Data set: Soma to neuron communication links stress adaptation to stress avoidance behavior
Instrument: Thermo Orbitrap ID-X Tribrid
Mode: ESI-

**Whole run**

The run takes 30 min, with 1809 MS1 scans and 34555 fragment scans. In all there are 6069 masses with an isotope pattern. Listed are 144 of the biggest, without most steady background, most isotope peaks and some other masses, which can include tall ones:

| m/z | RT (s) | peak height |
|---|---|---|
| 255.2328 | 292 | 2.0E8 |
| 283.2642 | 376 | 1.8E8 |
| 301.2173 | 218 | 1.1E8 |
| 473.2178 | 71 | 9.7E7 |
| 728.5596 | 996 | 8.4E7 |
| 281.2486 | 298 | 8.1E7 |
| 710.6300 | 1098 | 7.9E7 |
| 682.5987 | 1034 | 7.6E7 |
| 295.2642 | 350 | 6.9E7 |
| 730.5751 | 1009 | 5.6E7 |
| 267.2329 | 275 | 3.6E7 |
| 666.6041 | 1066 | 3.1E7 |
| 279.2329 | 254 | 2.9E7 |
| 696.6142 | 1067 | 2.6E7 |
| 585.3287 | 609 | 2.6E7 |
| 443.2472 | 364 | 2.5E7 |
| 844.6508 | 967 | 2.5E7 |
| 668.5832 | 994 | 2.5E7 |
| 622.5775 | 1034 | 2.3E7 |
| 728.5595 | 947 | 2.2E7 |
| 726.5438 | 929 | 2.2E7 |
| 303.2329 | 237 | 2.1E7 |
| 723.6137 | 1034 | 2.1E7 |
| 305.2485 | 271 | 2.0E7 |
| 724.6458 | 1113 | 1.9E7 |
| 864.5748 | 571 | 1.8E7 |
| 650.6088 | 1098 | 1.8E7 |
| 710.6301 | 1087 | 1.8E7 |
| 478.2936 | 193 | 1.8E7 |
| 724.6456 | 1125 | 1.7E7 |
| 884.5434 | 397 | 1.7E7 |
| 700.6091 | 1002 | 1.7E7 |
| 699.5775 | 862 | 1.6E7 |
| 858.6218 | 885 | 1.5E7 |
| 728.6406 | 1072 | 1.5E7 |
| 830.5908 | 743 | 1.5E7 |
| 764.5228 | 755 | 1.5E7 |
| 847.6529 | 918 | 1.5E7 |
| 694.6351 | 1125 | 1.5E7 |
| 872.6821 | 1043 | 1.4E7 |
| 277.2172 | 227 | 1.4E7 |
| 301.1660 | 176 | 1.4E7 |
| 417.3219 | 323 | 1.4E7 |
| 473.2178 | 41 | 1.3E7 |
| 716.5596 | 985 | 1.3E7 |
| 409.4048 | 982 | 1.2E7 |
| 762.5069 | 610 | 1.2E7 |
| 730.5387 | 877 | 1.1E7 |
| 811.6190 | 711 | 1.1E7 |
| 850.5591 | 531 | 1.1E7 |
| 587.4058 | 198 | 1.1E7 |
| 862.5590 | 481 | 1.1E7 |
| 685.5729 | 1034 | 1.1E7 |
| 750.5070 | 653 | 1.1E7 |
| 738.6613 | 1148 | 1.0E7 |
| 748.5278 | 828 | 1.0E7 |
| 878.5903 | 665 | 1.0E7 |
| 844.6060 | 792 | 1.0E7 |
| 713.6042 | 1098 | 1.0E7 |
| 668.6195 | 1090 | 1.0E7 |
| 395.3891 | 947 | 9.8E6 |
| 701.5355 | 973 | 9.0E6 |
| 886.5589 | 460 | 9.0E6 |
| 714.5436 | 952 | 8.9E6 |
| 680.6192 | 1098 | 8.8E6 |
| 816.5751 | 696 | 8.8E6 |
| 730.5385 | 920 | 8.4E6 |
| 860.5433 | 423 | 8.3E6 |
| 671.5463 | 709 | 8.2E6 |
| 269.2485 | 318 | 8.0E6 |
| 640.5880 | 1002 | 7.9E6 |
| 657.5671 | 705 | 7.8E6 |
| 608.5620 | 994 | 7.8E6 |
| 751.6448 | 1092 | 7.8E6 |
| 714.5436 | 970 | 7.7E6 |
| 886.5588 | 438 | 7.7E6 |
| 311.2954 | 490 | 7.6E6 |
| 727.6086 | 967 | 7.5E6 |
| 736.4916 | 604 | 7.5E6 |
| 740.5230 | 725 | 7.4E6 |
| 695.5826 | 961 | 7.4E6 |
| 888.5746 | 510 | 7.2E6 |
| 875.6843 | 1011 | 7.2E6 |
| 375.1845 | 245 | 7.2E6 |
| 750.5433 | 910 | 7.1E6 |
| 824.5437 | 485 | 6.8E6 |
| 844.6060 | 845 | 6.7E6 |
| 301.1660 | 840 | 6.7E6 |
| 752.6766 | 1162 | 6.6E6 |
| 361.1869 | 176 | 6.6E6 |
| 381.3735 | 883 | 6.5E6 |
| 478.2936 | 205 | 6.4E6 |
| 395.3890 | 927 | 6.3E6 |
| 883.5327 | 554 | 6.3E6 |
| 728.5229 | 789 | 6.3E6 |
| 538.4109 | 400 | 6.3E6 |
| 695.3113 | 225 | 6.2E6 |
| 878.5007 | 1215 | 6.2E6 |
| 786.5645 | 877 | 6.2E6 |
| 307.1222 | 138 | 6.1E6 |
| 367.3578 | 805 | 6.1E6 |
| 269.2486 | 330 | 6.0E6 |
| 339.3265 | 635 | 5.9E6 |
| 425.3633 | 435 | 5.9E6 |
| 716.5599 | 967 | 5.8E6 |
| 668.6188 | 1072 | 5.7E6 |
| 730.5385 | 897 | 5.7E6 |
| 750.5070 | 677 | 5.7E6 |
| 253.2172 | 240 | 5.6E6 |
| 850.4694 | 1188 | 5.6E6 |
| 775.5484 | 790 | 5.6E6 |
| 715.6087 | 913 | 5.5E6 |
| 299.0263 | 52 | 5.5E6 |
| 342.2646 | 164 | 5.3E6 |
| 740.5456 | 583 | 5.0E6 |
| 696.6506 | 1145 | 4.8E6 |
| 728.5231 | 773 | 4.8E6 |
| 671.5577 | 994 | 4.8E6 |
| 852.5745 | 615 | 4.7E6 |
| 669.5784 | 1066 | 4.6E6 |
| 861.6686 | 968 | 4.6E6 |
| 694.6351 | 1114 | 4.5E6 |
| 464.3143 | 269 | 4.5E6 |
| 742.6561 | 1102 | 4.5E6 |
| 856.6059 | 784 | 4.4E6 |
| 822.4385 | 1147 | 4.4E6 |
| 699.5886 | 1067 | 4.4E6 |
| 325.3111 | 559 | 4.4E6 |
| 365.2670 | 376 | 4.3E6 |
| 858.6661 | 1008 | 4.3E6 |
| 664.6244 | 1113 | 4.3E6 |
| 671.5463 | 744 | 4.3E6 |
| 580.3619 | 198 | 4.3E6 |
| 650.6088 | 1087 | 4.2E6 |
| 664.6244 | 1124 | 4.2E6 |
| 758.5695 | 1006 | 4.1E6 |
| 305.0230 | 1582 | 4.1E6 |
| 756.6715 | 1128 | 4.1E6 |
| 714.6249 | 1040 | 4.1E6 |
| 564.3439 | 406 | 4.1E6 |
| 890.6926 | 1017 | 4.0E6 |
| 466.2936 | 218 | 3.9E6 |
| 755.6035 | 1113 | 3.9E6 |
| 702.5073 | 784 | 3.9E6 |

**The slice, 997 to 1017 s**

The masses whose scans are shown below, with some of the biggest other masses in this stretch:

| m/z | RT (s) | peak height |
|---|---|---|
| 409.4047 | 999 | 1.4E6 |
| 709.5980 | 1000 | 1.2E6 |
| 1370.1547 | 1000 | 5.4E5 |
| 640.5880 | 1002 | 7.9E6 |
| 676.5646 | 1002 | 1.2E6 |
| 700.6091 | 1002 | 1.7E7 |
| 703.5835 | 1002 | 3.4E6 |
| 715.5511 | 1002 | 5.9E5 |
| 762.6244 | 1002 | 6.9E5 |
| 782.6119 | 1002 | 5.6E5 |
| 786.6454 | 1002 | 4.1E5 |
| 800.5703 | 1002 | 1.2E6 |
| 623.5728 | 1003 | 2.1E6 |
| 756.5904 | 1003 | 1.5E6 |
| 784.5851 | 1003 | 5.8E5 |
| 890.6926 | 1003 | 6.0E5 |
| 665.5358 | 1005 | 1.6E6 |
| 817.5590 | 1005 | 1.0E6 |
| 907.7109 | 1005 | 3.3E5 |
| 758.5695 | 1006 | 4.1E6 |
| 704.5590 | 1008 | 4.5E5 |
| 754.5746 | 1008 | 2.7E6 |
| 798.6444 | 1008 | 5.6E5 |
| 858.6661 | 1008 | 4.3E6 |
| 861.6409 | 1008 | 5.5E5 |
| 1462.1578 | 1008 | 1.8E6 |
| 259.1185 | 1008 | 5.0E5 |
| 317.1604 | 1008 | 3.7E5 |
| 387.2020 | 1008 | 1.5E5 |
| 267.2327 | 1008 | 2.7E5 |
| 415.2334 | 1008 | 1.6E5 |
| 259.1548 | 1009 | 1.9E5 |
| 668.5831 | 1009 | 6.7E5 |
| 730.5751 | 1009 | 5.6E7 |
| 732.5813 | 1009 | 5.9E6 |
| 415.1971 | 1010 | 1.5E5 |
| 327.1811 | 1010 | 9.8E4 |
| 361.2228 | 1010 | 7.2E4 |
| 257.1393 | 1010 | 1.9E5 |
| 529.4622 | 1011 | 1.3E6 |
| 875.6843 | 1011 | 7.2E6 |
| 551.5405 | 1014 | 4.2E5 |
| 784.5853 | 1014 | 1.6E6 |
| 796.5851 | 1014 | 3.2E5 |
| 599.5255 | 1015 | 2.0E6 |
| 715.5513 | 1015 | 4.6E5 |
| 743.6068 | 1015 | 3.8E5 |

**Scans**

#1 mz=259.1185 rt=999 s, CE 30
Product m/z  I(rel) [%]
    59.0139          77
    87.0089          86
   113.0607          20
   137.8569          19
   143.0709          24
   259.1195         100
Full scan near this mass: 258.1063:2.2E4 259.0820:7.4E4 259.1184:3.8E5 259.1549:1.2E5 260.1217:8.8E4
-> C12H19O6-; most likely C12H20O6 as [M-H]-. No structure assigned.
Structure candidates for C12H20O6 [M-H]-, most likely first:
  8-[(2S,4S)-2,4-dihydroxy-3-oxooxolan-2-yl]octanoic acid, O=C(O)CCCCCCCC1(O)OCC(O)C1=O (0.09)
  CC(=O)OCCCC(O)CC1CC(O)CC(=O)O1 (0.07)
  something else (0.84)
Peak formulas, by exact mass:
  59.0139 C2H3O2-
  87.0089 C3H3O3-
  113.0607 C6H9O2-
  143.0709 C7H11O3-
  259.1195 C12H19O6- (precursor)

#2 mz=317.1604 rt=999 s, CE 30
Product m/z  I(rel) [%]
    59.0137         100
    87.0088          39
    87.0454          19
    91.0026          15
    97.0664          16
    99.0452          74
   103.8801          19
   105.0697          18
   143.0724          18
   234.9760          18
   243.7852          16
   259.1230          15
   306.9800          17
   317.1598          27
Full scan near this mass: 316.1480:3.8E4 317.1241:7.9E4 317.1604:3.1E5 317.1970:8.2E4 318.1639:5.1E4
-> Ion formula C15H25O7-; adduct and structure open.
Peak formulas, by exact mass:
  59.0137 C2H3O2-
  87.0088 C3H3O3-
  87.0454 C4H7O2-
  97.0664 C6H9O-
  99.0452 C5H7O2-
  317.1598 C15H25O7- (precursor)

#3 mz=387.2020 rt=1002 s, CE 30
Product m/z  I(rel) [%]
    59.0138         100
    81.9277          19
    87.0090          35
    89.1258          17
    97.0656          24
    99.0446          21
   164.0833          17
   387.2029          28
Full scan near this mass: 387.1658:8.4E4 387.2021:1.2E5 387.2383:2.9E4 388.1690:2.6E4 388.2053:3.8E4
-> Ion formula C19H31O8-; adduct and structure open.
Peak formulas, by exact mass:
  59.0138 C2H3O2-
  87.0090 C3H3O3-
  97.0656 C6H9O-
  99.0446 C5H7O2-
  387.2029 C19H31O8- (precursor)

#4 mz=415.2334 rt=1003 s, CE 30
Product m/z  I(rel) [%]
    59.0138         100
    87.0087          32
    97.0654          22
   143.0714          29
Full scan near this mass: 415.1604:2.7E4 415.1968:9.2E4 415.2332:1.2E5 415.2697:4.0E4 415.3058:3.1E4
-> Ion formula C21H35O8-; adduct and structure open.
Peak formulas, by exact mass:
  59.0138 C2H3O2-
  87.0087 C3H3O3-
  97.0654 C6H9O-
  143.0714 C7H11O3-

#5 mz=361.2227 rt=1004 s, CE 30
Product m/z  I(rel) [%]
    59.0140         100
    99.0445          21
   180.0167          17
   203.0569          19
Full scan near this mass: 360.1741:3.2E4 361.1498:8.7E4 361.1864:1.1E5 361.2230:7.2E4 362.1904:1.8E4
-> Ion formula C18H33O7-; adduct and structure open.
Peak formulas, by exact mass:
  59.0140 C2H3O2-
  99.0445 C5H7O2-
  203.0569 C8H11O6-

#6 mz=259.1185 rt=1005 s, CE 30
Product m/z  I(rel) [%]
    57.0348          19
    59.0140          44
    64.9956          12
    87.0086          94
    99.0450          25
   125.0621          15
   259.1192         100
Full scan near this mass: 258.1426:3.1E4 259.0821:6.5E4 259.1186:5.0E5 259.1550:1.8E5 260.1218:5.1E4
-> Ion formula C12H19O6-; adduct and structure open.
Peak formulas, by exact mass:
  57.0348 C3H5O-
  59.0140 C2H3O2-
  87.0086 C3H3O3-
  99.0450 C5H7O2-
  259.1192 C12H19O6- (precursor)

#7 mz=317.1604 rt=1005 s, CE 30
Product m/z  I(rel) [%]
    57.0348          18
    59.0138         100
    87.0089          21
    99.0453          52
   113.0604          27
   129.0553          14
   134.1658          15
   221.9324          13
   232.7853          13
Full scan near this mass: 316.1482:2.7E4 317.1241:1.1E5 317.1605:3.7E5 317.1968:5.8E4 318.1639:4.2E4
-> Ion formula C15H25O7-; adduct and structure open.
Peak formulas, by exact mass:
  57.0348 C3H5O-
  59.0138 C2H3O2-
  87.0089 C3H3O3-
  99.0453 C5H7O2-
  113.0604 C6H9O2-
  129.0553 C6H9O3-

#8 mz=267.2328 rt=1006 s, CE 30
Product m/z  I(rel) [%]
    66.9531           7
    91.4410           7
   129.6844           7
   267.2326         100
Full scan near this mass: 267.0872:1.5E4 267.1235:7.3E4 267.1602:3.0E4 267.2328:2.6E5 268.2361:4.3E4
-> Ion formula C17H31O2-; adduct and structure open. A better scan would help confirm this.

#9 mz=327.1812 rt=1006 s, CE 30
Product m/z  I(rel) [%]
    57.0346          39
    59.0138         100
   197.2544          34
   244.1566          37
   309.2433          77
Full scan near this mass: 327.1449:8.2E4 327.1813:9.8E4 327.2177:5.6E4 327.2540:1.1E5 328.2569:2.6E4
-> Best ion formula, uncertain: C17H27O6-. A better scan would help confirm this. The spectrum may be mixed.

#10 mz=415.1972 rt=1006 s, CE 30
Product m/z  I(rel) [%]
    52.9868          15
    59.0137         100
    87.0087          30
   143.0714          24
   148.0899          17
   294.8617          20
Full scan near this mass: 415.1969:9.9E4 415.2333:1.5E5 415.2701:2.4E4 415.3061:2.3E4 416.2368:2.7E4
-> Best ion formula, uncertain: C20H31O9-. The spectrum may be mixed.
Peak formulas, by exact mass:
  59.0137 C2H3O2-
  87.0087 C3H3O3-
  143.0714 C7H11O3-
  148.0899 C10H12O-•

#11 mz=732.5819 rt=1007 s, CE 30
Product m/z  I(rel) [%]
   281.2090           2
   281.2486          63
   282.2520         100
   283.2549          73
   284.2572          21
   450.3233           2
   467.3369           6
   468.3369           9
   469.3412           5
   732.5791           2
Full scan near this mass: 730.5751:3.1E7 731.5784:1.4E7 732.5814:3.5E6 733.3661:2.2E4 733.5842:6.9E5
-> Best ion formula, uncertain: C41H81NO7P-. What was isolated is the M+2 isotope of that ion.

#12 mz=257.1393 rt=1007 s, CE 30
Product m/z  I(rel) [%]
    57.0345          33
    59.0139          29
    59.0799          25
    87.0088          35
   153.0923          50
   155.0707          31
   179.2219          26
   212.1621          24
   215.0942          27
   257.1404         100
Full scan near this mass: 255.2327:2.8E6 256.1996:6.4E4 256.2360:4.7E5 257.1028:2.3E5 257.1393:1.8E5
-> Ion formula C13H21O5-; adduct and structure open.
Peak formulas, by exact mass:
  57.0345 C3H5O-
  59.0139 C2H3O2-
  87.0088 C3H3O3-
  153.0923 C9H13O2-
  155.0707 C8H11O3-
  257.1404 C13H21O5- (precursor)

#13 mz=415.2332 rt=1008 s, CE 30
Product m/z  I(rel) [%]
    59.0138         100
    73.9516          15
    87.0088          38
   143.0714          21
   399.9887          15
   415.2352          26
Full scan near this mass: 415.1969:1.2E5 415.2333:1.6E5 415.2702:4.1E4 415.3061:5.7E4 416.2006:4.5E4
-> Ion formula C21H35O8-; adduct and structure open.
Peak formulas, by exact mass:
  59.0138 C2H3O2-
  87.0088 C3H3O3-
  143.0714 C7H11O3-
  415.2352 C21H35O8- (precursor)

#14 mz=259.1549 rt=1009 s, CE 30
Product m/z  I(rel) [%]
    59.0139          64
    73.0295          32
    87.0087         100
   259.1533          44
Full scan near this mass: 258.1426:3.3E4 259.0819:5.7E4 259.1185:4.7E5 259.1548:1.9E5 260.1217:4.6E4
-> Ion formula C13H23O5-; adduct and structure open.
Peak formulas, by exact mass:
  59.0139 C2H3O2-
  73.0295 C3H5O2-
  87.0087 C3H3O3-
  259.1533 C13H23O5- (precursor)

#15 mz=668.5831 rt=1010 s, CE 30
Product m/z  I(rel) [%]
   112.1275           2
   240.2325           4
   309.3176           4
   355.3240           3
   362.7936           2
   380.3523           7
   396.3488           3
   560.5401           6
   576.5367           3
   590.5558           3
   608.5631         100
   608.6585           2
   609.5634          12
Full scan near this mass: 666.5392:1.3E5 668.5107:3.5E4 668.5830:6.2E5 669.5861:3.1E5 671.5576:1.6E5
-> Ion formula C40H78NO6-; adduct and structure open.
Peak formulas, by exact mass:
  380.3523 C24H46NO2-
  560.5401 C37H70NO2-
  608.5631 C38H74NO4- loss of C2H4O2

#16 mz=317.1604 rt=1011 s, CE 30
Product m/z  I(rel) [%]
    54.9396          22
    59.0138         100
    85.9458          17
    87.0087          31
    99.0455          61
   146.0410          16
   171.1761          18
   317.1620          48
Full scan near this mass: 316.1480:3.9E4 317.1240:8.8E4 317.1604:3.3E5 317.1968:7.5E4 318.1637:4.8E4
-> Ion formula C15H25O7-; adduct and structure open.
Peak formulas, by exact mass:
  59.0138 C2H3O2-
  87.0087 C3H3O3-
  99.0455 C5H7O2-
  171.1761 C11H23O-
  317.1620 C15H25O7- (precursor)

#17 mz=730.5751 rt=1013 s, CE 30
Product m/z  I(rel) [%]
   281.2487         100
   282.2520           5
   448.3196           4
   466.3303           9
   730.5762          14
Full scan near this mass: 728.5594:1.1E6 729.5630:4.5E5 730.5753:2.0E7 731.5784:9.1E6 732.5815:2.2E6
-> C41H81NO7P-; most likely C41H82NO7P as [M-H]-. No structure assigned.
Peak formulas, by exact mass:
  281.2487 C18H33O2-
  448.3196 C23H47NO5P-
  466.3303 C23H49NO6P-
  730.5762 C41H81NO7P- (precursor)

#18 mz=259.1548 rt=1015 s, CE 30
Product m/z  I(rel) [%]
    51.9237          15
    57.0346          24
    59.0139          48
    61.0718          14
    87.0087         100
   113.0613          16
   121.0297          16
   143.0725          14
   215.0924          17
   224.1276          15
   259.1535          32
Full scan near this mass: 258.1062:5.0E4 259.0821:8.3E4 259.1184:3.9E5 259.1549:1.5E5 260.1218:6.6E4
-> Ion formula C13H23O5-; adduct and structure open.
Peak formulas, by exact mass:
  57.0346 C3H5O-
  59.0139 C2H3O2-
  87.0087 C3H3O3-
  113.0613 C6H9O2-
  121.0297 C7H5O2-
  215.0924 C10H15O5- loss of C3H8
  259.1535 C13H23O5- (precursor)

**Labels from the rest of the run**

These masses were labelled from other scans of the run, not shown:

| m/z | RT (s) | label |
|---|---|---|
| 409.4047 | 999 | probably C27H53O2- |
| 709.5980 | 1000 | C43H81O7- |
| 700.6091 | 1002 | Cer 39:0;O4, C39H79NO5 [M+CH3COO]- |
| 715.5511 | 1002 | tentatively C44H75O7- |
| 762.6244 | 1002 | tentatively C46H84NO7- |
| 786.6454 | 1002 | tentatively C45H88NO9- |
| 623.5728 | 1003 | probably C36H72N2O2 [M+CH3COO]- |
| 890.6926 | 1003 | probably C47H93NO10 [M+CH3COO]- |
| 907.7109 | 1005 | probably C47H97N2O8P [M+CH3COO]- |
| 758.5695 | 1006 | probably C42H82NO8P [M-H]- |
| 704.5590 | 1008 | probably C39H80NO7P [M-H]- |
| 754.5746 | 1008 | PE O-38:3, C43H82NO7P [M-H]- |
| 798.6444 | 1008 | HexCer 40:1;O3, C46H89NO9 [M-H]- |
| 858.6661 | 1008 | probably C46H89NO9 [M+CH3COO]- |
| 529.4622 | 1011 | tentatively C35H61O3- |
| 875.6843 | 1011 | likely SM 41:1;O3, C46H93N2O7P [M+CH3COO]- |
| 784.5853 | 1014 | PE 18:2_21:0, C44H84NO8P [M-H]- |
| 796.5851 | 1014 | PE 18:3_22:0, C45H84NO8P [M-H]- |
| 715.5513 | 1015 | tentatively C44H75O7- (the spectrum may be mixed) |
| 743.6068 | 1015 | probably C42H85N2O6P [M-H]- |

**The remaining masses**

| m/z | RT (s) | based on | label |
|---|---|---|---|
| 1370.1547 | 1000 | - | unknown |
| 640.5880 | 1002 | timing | probably [M-H]- of the molecule that gives 700.6091 (Cer 39:0;O4) |
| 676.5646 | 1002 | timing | probably [M+Cl]- of the molecule that gives 700.6091 (Cer 39:0;O4) |
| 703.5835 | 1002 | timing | probably [M+NO3]- of the molecule that gives 700.6091 (Cer 39:0;O4) |
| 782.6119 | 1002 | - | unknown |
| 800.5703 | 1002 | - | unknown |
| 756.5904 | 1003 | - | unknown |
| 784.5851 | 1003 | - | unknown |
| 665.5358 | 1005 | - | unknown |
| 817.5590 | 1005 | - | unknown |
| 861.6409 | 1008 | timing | probably [M+NO3]- of the molecule that gives 798.6444 (HexCer 40:1;O3) |
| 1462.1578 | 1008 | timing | probably [2M-H]- of the molecule that gives 730.5751 (C41H82NO7P) |
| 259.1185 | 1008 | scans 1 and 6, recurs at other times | probably C12H20O6 [M-H]- (perhaps background, or a peak's tail) |
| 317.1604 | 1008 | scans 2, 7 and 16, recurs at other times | C15H25O7- (perhaps background, or a peak's tail) |
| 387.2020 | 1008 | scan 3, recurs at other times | C19H31O8- (perhaps background, or a peak's tail) |
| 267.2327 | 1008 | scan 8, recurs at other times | probably C17H31O2- (perhaps background, or a peak's tail) |
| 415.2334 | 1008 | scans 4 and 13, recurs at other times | C21H35O8- (perhaps background, or a peak's tail) |
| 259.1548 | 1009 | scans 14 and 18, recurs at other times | C13H23O5- (perhaps background, or a peak's tail) |
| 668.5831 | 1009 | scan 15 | C40H78NO6- |
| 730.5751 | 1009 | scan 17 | probably C41H82NO7P [M-H]- |
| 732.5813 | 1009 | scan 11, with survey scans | probably an isotope peak of 730.5751 |
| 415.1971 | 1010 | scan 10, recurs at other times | tentatively C20H31O9- (the spectrum may be mixed) (perhaps background, or a peak's tail) |
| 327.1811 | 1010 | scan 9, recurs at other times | tentatively C17H27O6- (the spectrum may be mixed) (perhaps background, or a peak's tail) |
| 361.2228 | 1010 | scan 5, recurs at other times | C18H33O7- (perhaps background, or a peak's tail) |
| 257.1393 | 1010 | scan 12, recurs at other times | C13H21O5- (perhaps background, or a peak's tail) |
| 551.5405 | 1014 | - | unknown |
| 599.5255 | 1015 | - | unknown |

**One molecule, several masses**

- At 1002 s, 4 masses probably come from one molecule, Cer 39:0;O4 (C39H79NO5): 700.6091 [M+CH3COO]-, 640.5880 [M-H]-, 676.5646 [M+Cl]- and 703.5835 [M+NO3]-.
- At 1008 s, 2 masses probably come from one molecule, HexCer 40:1;O3 (C46H89NO9): 798.6444 [M-H]- and 861.6409 [M+NO3]-.
- At 1009 s, 2 masses probably come from one molecule, C41H82NO7P: 730.5751 [M-H]- and 1462.1578 [2M-H]-.